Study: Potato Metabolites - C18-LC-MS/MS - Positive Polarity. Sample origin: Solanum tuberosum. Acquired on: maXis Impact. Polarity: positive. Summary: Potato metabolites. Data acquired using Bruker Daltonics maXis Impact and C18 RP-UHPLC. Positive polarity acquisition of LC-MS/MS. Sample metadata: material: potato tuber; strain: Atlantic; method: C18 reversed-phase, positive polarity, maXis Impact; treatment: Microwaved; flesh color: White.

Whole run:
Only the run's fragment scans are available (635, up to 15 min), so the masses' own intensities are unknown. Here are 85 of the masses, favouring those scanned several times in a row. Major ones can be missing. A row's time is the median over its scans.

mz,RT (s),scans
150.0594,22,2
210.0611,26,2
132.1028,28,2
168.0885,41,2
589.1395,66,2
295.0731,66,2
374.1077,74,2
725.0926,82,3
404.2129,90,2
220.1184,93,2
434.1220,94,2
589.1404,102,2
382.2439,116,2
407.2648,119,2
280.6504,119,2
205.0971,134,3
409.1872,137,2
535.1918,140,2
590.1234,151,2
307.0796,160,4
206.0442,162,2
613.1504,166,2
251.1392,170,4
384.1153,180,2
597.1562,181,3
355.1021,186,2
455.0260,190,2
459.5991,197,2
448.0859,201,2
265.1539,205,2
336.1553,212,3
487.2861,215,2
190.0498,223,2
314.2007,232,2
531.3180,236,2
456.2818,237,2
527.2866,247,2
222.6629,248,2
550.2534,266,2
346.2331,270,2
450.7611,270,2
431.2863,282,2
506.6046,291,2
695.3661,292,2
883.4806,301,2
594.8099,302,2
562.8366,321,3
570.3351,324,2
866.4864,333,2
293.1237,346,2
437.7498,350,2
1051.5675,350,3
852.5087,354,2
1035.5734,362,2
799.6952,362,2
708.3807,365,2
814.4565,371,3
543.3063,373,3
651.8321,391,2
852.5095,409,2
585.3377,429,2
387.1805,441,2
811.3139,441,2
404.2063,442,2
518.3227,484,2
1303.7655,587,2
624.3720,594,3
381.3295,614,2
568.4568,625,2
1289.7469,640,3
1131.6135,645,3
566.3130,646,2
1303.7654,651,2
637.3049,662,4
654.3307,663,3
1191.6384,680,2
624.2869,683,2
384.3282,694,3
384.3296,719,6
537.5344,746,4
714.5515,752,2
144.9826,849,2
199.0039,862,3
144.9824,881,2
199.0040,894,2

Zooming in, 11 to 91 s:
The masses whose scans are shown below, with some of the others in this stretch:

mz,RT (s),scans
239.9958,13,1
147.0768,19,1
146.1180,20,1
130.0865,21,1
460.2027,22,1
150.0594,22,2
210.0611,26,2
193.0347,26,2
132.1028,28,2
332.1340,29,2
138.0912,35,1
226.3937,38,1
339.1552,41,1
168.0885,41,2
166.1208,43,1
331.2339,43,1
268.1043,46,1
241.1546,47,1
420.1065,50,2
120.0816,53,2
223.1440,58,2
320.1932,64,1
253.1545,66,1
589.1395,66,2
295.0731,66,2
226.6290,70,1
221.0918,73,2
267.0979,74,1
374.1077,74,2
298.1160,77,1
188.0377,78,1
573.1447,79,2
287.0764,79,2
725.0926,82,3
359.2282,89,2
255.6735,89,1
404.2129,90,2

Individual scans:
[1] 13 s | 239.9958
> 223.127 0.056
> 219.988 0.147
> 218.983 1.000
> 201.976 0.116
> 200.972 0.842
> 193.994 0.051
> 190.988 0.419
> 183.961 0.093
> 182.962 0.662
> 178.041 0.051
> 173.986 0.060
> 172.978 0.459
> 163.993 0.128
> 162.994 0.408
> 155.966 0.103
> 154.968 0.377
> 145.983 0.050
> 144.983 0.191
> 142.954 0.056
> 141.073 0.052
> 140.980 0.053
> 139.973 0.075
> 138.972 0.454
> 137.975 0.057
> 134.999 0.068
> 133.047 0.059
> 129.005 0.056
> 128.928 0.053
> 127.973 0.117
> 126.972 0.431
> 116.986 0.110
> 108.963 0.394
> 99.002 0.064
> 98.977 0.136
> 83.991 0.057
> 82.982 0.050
Likely inorganic or metal-containing ion.

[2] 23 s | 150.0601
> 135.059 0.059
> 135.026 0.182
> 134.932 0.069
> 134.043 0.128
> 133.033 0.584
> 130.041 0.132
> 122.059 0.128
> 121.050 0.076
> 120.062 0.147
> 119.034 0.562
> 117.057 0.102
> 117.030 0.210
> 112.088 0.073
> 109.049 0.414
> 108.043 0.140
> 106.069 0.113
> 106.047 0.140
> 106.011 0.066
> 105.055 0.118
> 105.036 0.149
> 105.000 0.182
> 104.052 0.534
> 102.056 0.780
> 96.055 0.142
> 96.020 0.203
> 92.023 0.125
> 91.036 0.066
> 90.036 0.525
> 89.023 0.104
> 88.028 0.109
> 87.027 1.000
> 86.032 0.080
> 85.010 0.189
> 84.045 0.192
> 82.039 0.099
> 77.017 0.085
Mass differences fit NH3 to 133.033, CH4S to 102.056. Fragments with one fitting formula: 102.056 C4H8NO2+, 82.039 C3H4N3+.

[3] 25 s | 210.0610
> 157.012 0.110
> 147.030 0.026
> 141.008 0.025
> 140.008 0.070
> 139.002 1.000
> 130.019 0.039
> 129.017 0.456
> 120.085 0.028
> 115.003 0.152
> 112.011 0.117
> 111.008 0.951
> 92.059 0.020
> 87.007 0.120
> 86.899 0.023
Likely Citric acid, O=C(O)CC(O)(CC(=O)O)C(=O)O (C6H8O7, [M+NH4]+). A better scan would help confirm this.
Candidates for C6H8O7 [M+NH4]+, with the chance of each:
  Citric acid, O=C(O)CC(O)(CC(=O)O)C(=O)O, p=0.72
  2-(dioxiran-3-ylmethyl)-2-hydroxybutanedioic acid, O=C(O)CC(O)(CC1OO1)C(=O)O, p=0.04
  2-[(3R)-3,5,5-trihydroxy-2-oxooxolan-3-yl]acetic acid, O=C(O)CC1(O)CC(O)(O)OC1=O, p=0.03
  2-(1-hydroperoxyethenyl)-2-hydroxybutanedioic acid, C=C(OO)C(O)(CC(=O)O)C(=O)O, p=0.03
  not listed, p=0.18
Peak assignments:
  87.007 C3H3O3+ loss of C3H9NO4
  111.008 C5H3O3+
  115.003 C4H3O4+

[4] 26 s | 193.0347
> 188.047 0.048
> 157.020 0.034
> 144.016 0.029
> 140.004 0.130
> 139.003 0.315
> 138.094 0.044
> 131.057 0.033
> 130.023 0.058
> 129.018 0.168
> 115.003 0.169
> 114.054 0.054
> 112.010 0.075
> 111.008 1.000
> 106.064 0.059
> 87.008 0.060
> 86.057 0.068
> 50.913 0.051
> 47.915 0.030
Appears at about the same time as scan 3, and the two masses fit one molecule, C6H8O7, as [M+NH4]+ there and [M+H]+ here. Likely Citric acid, O=C(O)CC(O)(CC(=O)O)C(=O)O (C6H8O7, [M+H]+). A better scan would help confirm this.
Candidates for C6H8O7 [M+H]+, with the chance of each:
  Citric acid, O=C(O)CC(O)(CC(=O)O)C(=O)O, p=0.81
  not listed, p=0.19
Peak assignments:
  87.008 C3H3O3+ loss of C3H6O4
  111.008 C5H3O3+
  115.003 C4H3O4+ loss of C2H6O3
  129.018 C5H5O4+ loss of CH2O2 + H2O

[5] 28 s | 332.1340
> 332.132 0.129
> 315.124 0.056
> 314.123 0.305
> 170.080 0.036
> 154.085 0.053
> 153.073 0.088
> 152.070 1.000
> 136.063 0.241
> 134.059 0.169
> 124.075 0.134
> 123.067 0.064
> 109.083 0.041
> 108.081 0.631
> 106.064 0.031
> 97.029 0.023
Tentatively Pyridoxine + O-Hex, Cc1ncc(COC2OC(CO)C(O)C(O)C2O)c(CO)c1O or a related isomer (C14H21NO8, [M+H]+).
Candidates for C14H21NO8 [M+H]+, with the chance of each:
  Pyridoxine + O-Hex, Cc1ncc(COC2OC(CO)C(O)C(O)C2O)c(CO)c1O, p=0.24
  Cc1ncc(COCC2OC(O)C(O)C(O)C2O)c(CO)c1O, p=0.06
  Cc1ncc(COC2(CO)OC(CO)C(O)C2O)c(CO)c1O, p=0.04
  not listed, p=0.66
Peak assignments:
  108.081 C7H10N+
  124.075 C7H10NO+
  134.059 C8H8NO+ loss of C6H14O7
  152.070 C8H10NO2+ loss of C6H12O6
  314.123 C14H20NO7+ loss of H2O
  332.132 C14H22NO8+ (precursor)

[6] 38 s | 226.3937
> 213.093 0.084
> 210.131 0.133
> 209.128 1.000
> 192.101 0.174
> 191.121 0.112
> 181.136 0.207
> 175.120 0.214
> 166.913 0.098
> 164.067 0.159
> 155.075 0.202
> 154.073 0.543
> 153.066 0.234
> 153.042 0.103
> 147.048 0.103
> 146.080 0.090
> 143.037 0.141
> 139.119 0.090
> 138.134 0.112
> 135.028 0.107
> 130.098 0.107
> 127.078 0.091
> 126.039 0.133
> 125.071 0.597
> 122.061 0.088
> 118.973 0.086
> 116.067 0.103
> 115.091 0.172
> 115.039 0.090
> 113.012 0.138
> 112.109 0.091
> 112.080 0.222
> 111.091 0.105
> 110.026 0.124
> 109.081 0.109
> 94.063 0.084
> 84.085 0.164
No confident match or formula.

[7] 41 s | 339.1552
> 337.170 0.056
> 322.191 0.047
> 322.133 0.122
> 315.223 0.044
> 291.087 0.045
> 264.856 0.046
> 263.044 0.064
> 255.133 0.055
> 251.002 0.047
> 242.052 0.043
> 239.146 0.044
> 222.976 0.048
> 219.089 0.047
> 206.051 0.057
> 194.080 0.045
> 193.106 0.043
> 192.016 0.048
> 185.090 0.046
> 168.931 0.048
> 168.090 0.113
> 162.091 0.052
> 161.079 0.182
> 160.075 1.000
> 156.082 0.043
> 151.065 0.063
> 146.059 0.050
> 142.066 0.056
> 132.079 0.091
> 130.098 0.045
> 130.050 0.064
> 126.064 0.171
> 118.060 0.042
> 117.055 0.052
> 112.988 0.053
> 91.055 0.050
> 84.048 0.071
Best ion formula, uncertain: C16H23N2O6+.
Peak assignments:
  91.055 C7H7+
  117.055 C5H9O3+
  130.050 C5H8NO3+
  142.066 C10H8N+ loss of C6H15NO6
  156.082 C11H10N+ loss of C5H13NO6
  160.075 C10H10NO+ loss of C6H13NO5
  162.091 C10H12NO+ loss of C6H11NO5
  168.090 C8H12N2O2+•
  193.106 C8H17O5+ loss of C8H6N2O
  255.133 C12H19N2O4+ loss of C4H4O2

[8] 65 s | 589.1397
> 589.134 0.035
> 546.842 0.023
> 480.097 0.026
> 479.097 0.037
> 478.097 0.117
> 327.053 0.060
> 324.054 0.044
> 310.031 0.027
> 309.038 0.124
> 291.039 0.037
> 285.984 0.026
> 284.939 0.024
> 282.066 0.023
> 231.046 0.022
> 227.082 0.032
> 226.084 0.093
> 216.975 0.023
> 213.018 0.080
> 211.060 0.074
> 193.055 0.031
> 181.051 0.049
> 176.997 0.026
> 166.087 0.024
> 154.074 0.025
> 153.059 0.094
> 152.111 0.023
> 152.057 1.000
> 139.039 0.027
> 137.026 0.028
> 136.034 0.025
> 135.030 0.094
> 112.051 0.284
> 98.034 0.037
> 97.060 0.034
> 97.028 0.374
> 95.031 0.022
Tentatively Nc1ccn(C2OC(COP(=O)(O)OC3C(CO)OC(n4cnc5c(=O)[nH]c(N)nc54)C3O)C(O)C2O)c(=O)n1 or a related isomer (C19H25N8O12P, [M+H]+).
Candidates for C19H25N8O12P [M+H]+, with the chance of each:
  Nc1ccn(C2OC(COP(=O)(O)OC3C(CO)OC(n4cnc5c(=O)[nH]c(N)nc54)C3O)C(O)C2O)c(=O)n1, p=0.14
  N=c1ccn(C2OC(CO)C(O)C2OP(=O)(O)OCC2OC(n3cnc4c(O)nc(=N)[nH]c43)C(O)C2O)c(O)n1, p=0.12
  Nc1ccn(C2OC(CO)C(OP(=O)(O)OCC3OC(n4cnc5c(=O)[nH]c(N)nc54)C(O)C3O)C2O)c(=O)n1, p=0.06
  not listed, p=0.68
Peak assignments:
  97.028 C5H5O2+
  152.057 C5H6N5O+
  589.134 C19H26N8O12P+ (precursor)

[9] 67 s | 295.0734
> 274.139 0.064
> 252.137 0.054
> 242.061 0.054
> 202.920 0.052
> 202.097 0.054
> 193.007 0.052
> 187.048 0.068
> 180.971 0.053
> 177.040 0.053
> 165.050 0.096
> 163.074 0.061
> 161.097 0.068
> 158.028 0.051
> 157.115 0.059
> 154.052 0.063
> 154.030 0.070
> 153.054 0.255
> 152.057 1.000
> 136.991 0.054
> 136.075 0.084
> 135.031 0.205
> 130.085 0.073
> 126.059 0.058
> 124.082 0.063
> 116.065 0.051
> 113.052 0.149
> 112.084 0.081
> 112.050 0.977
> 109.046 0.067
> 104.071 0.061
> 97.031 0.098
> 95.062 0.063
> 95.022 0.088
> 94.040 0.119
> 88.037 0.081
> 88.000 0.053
Fragments with one fitting formula: 104.071 C4H10NO2+, 95.062 C5H7N2+.

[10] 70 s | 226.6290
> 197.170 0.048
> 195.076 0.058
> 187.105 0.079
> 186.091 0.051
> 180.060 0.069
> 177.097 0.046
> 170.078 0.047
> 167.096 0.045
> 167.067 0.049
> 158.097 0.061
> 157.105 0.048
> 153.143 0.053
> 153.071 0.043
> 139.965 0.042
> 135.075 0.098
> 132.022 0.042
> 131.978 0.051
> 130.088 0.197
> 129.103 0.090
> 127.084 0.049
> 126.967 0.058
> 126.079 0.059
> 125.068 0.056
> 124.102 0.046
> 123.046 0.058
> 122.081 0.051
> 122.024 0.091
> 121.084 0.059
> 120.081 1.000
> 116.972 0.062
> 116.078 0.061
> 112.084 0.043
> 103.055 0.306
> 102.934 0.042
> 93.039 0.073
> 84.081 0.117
Not annotated.

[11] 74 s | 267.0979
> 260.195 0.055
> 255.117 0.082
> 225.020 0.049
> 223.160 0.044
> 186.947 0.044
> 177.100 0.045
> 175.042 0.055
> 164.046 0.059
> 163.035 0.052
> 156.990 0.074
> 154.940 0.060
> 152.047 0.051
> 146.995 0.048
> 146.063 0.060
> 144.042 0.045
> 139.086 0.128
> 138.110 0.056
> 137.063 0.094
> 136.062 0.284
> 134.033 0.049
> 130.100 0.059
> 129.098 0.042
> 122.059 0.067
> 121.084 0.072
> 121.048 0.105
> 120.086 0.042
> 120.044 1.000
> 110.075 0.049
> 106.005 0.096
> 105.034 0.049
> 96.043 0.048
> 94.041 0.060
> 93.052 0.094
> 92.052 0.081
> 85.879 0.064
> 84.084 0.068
Likely formula C12H14N2O5 ([M+H]+, ion C12H15N2O5+).
Candidates for C12H14N2O5 [M+H]+, with the chance of each:
  Aminobenzoyl-glutamate, Nc1ccc(C(=O)NC(CCC(=O)O)C(=O)O)cc1, p=0.36
  not listed, p=0.64
Peak assignments:
  105.034 C7H5O+ loss of C5H10N2O4
  120.044 C7H6NO+ loss of C5H9NO4
  122.059 C7H8NO+ loss of C5H7NO4
  136.062 C4H10NO4+ loss of C8H5NO
  139.086 C7H11N2O+ loss of C5H4O4
  163.035 C4H7N2O5+ loss of C8H8

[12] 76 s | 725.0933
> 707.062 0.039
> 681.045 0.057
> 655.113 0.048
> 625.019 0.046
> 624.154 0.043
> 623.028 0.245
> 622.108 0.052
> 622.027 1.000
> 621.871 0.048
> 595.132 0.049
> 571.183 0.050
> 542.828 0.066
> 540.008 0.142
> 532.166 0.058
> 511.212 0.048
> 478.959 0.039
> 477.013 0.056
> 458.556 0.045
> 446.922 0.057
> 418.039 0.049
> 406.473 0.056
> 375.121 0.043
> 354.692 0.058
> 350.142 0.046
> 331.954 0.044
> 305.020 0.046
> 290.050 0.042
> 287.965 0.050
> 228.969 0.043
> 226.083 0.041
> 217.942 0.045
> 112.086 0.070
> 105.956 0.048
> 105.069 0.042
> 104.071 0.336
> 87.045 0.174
Fragments with one fitting formula: 104.071 C4H10NO2+, 87.045 C4H7O2+.

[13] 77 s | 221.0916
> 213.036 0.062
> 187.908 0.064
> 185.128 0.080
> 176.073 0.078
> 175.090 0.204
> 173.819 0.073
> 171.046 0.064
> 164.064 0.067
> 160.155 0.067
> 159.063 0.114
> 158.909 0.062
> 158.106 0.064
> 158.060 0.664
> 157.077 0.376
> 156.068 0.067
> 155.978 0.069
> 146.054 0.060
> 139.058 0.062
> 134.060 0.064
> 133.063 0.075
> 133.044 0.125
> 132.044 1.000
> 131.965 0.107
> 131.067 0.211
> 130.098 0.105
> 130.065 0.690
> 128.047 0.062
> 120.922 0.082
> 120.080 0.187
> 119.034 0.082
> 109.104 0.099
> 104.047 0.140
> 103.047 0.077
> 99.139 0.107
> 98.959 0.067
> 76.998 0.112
Tentatively Oxindolylalanine, NC(CC1C(=O)Nc2ccccc21)C(=O)O (C11H12N2O3, [M+H]+).
Candidates for C11H12N2O3 [M+H]+, with the chance of each:
  Oxindolylalanine, NC(CC1C(=O)Nc2ccccc21)C(=O)O, p=0.51
  2-amino-3-(3-hydroxyindol-3-yl)propanoic acid, NC(CC1(O)C=Nc2ccccc21)C(=O)O, p=0.03
  NC1CC2(O)C(O)c3ccccc3N2C1=O (in silico), p=0.03
  not listed, p=0.43
Peak assignments:
  130.065 C9H8N+ loss of C2H5NO3
  132.044 C8H6NO+ loss of C3H7NO2
  134.060 C8H8NO+ loss of C3H5NO2
  157.077 C10H9N2+ loss of CH2O2 + H2O
  158.060 C10H8NO+ loss of CH5NO2

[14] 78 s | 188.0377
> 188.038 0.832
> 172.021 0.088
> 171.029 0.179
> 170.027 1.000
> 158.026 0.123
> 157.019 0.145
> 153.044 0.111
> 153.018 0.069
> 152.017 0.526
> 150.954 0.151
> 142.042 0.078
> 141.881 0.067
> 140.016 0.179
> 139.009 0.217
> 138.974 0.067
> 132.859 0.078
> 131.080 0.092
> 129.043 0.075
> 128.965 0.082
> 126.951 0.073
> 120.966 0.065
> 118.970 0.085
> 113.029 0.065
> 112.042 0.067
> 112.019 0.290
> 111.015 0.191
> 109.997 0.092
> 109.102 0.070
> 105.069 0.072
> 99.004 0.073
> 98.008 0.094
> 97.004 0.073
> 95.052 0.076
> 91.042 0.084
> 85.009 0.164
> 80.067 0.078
Likely formula C7H9NO3S ([M+H]+, ion C7H10NO3S+).
Peak assignments:
  128.965 C4HO3S+ loss of C3H9N
  139.009 C6H5NOS+•
  140.016 C6H6NOS+ loss of CH4O2
  152.017 C7H6NOS+ loss of 2 H2O
  157.019 C6H7NO2S+•
  158.026 C6H8NO2S+ loss of CH2O
  170.027 C7H8NO2S+ loss of H2O
  188.038 C7H10NO3S+ (precursor)

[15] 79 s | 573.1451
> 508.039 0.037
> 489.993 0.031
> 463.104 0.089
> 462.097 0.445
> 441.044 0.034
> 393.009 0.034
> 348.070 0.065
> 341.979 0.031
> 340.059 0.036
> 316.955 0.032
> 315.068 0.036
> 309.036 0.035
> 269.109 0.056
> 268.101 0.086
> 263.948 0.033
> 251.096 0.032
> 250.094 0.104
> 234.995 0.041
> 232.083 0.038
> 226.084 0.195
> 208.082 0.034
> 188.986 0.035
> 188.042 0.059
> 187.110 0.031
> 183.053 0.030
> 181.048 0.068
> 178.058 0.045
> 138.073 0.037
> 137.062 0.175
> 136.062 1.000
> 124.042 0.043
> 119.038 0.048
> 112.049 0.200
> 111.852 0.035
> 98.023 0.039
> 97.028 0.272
Likely formula C19H25N8O11P ([M+H]+, ion C19H26N8O11P+).
Candidates for C19H25N8O11P [M+H]+, with the chance of each:
  Nc1ccn(C2OC(COP(=O)(O)OC3C(CO)OC(n4cnc5c(N)ncnc54)C3O)C(O)C2O)c(=O)n1, p=0.17
  Nc1ccn(C2OC(COP(=O)(O)OC3C(O)C(CO)OC3n3cnc4c(N)ncnc43)C(O)C2O)c(=O)n1, p=0.15
  Nc1ccn(C2OC(CO)C(O)C2OP(=O)(O)OCC2OC(n3cnc4c(N)ncnc43)C(O)C2O)c(=O)n1, p=0.13
  CpA, Nc1ccn(C2OC(CO)C(OP(=O)(O)OCC3OC(n4cnc5c(N)ncnc54)C(O)C3O)C2O)c(=O)n1, p=0.05
  not listed, p=0.50
Peak assignments:
  97.028 C5H5O2+
  136.062 C5H6N5+

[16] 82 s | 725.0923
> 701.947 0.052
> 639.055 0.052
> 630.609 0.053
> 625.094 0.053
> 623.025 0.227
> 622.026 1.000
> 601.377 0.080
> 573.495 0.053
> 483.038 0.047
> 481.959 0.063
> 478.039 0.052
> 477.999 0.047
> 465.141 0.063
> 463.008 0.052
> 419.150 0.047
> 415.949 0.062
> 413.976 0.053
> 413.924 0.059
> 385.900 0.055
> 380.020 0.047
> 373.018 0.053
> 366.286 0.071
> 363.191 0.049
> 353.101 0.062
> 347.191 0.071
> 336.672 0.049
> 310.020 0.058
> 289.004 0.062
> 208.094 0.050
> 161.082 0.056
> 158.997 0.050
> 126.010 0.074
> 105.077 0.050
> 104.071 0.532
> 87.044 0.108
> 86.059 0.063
Fragments with one fitting formula: 104.071 C4H10NO2+, 87.044 C4H7O2+, 86.059 C4H8NO+.

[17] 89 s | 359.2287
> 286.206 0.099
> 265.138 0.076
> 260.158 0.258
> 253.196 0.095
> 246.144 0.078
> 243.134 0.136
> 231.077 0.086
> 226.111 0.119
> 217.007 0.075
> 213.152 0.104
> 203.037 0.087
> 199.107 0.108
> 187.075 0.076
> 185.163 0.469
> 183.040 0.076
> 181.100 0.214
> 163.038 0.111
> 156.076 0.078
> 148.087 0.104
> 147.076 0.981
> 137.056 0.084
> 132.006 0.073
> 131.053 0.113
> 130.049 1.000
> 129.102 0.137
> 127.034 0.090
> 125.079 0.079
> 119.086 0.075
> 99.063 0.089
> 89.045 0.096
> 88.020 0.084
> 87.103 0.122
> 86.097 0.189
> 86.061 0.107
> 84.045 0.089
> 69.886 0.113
Best ion formula, uncertain: C16H31N4O5+.
Candidates for C16H30N4O5 [M+H]+, with the chance of each:
  Val-Ile-Gln, CCC(C)C(NC(=O)C(N)C(C)C)C(=O)NC(CCC(N)=O)C(=O)O, p=0.15
  Leu-Val-Gln, CC(C)CC(N)C(=O)NC(C(=O)NC(CCC(N)=O)C(=O)O)C(C)C, p=0.08
  Ile-Val-Gln, CCC(C)C(N)C(=O)NC(C(=O)NC(CCC(N)=O)C(=O)O)C(C)C, p=0.08
  Val-Leu-Gln, CC(C)CC(NC(=O)C(N)C(C)C)C(=O)NC(CCC(N)=O)C(=O)O, p=0.07
  not listed, p=0.62
Peak assignments:
  84.045 C4H6NO+
  86.061 C4H8NO+
  86.097 C5H12N+
  119.086 C9H11+
  130.049 C5H8NO3+
  137.056 C3H9N2O4+
  147.076 C5H11N2O3+
  148.087 C8H10N3+
  156.076 C6H10N3O2+
  163.038 C9H7O3+
  181.100 C14H13+
  183.040 C7H7N2O4+
  187.075 C12H11O2+
  199.107 C9H15N2O3+ loss of C7H16N2O2
  213.152 C15H19N+•
  226.111 C14H14N2O+•
  243.134 C11H19N2O4+ loss of C5H12N2O
  246.144 C10H20N3O4+ loss of C6H11NO

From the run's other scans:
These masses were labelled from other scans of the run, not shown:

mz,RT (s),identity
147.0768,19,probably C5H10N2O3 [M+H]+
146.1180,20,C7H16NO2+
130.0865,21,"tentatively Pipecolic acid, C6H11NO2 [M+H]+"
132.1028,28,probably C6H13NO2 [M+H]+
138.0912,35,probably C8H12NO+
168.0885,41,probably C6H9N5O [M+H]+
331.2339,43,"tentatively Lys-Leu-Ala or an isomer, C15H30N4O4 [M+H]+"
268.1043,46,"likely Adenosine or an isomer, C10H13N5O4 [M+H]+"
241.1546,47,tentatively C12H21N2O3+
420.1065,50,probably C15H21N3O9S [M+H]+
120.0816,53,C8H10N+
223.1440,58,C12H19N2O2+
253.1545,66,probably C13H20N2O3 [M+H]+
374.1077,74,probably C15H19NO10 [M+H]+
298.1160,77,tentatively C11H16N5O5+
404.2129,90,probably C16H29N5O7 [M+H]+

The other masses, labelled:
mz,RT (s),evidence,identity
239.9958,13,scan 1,probably an inorganic or metal-containing ion
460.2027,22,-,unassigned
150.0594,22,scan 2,unassigned
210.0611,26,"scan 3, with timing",probably [M+NH4]+ of the molecule that gives 193.0347 (likely Citric acid)
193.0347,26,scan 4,"likely Citric acid, C6H8O7 [M+H]+"
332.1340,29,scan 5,"tentatively Pyridoxine + O-Hex or an isomer, C14H21NO8 [M+H]+"
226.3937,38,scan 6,unassigned
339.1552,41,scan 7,tentatively C16H23N2O6+
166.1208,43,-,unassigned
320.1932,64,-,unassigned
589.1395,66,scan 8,"tentatively Nc1ccn(C2OC(COP(=O)(O)OC3C(CO)OC(n4cnc5c(=O)[nH]c(N)nc54)C3O)C(O)C2O)c(=O)n1 or an isomer, C19H25N8O12P [M+H]+"
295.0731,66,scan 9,unassigned
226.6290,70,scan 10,unassigned
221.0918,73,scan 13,"tentatively Oxindolylalanine, C11H12N2O3 [M+H]+"
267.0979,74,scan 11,probably C12H14N2O5 [M+H]+
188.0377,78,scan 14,probably C7H9NO3S [M+H]+
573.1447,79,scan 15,probably C19H25N8O11P [M+H]+
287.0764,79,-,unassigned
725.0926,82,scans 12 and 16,unassigned
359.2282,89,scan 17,tentatively C16H31N4O5+
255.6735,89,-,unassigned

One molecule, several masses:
- At 26 s, 2 masses probably come from one molecule, likely Citric acid (C6H8O7): 193.0347 [M+H]+ and 210.0611 [M+NH4]+.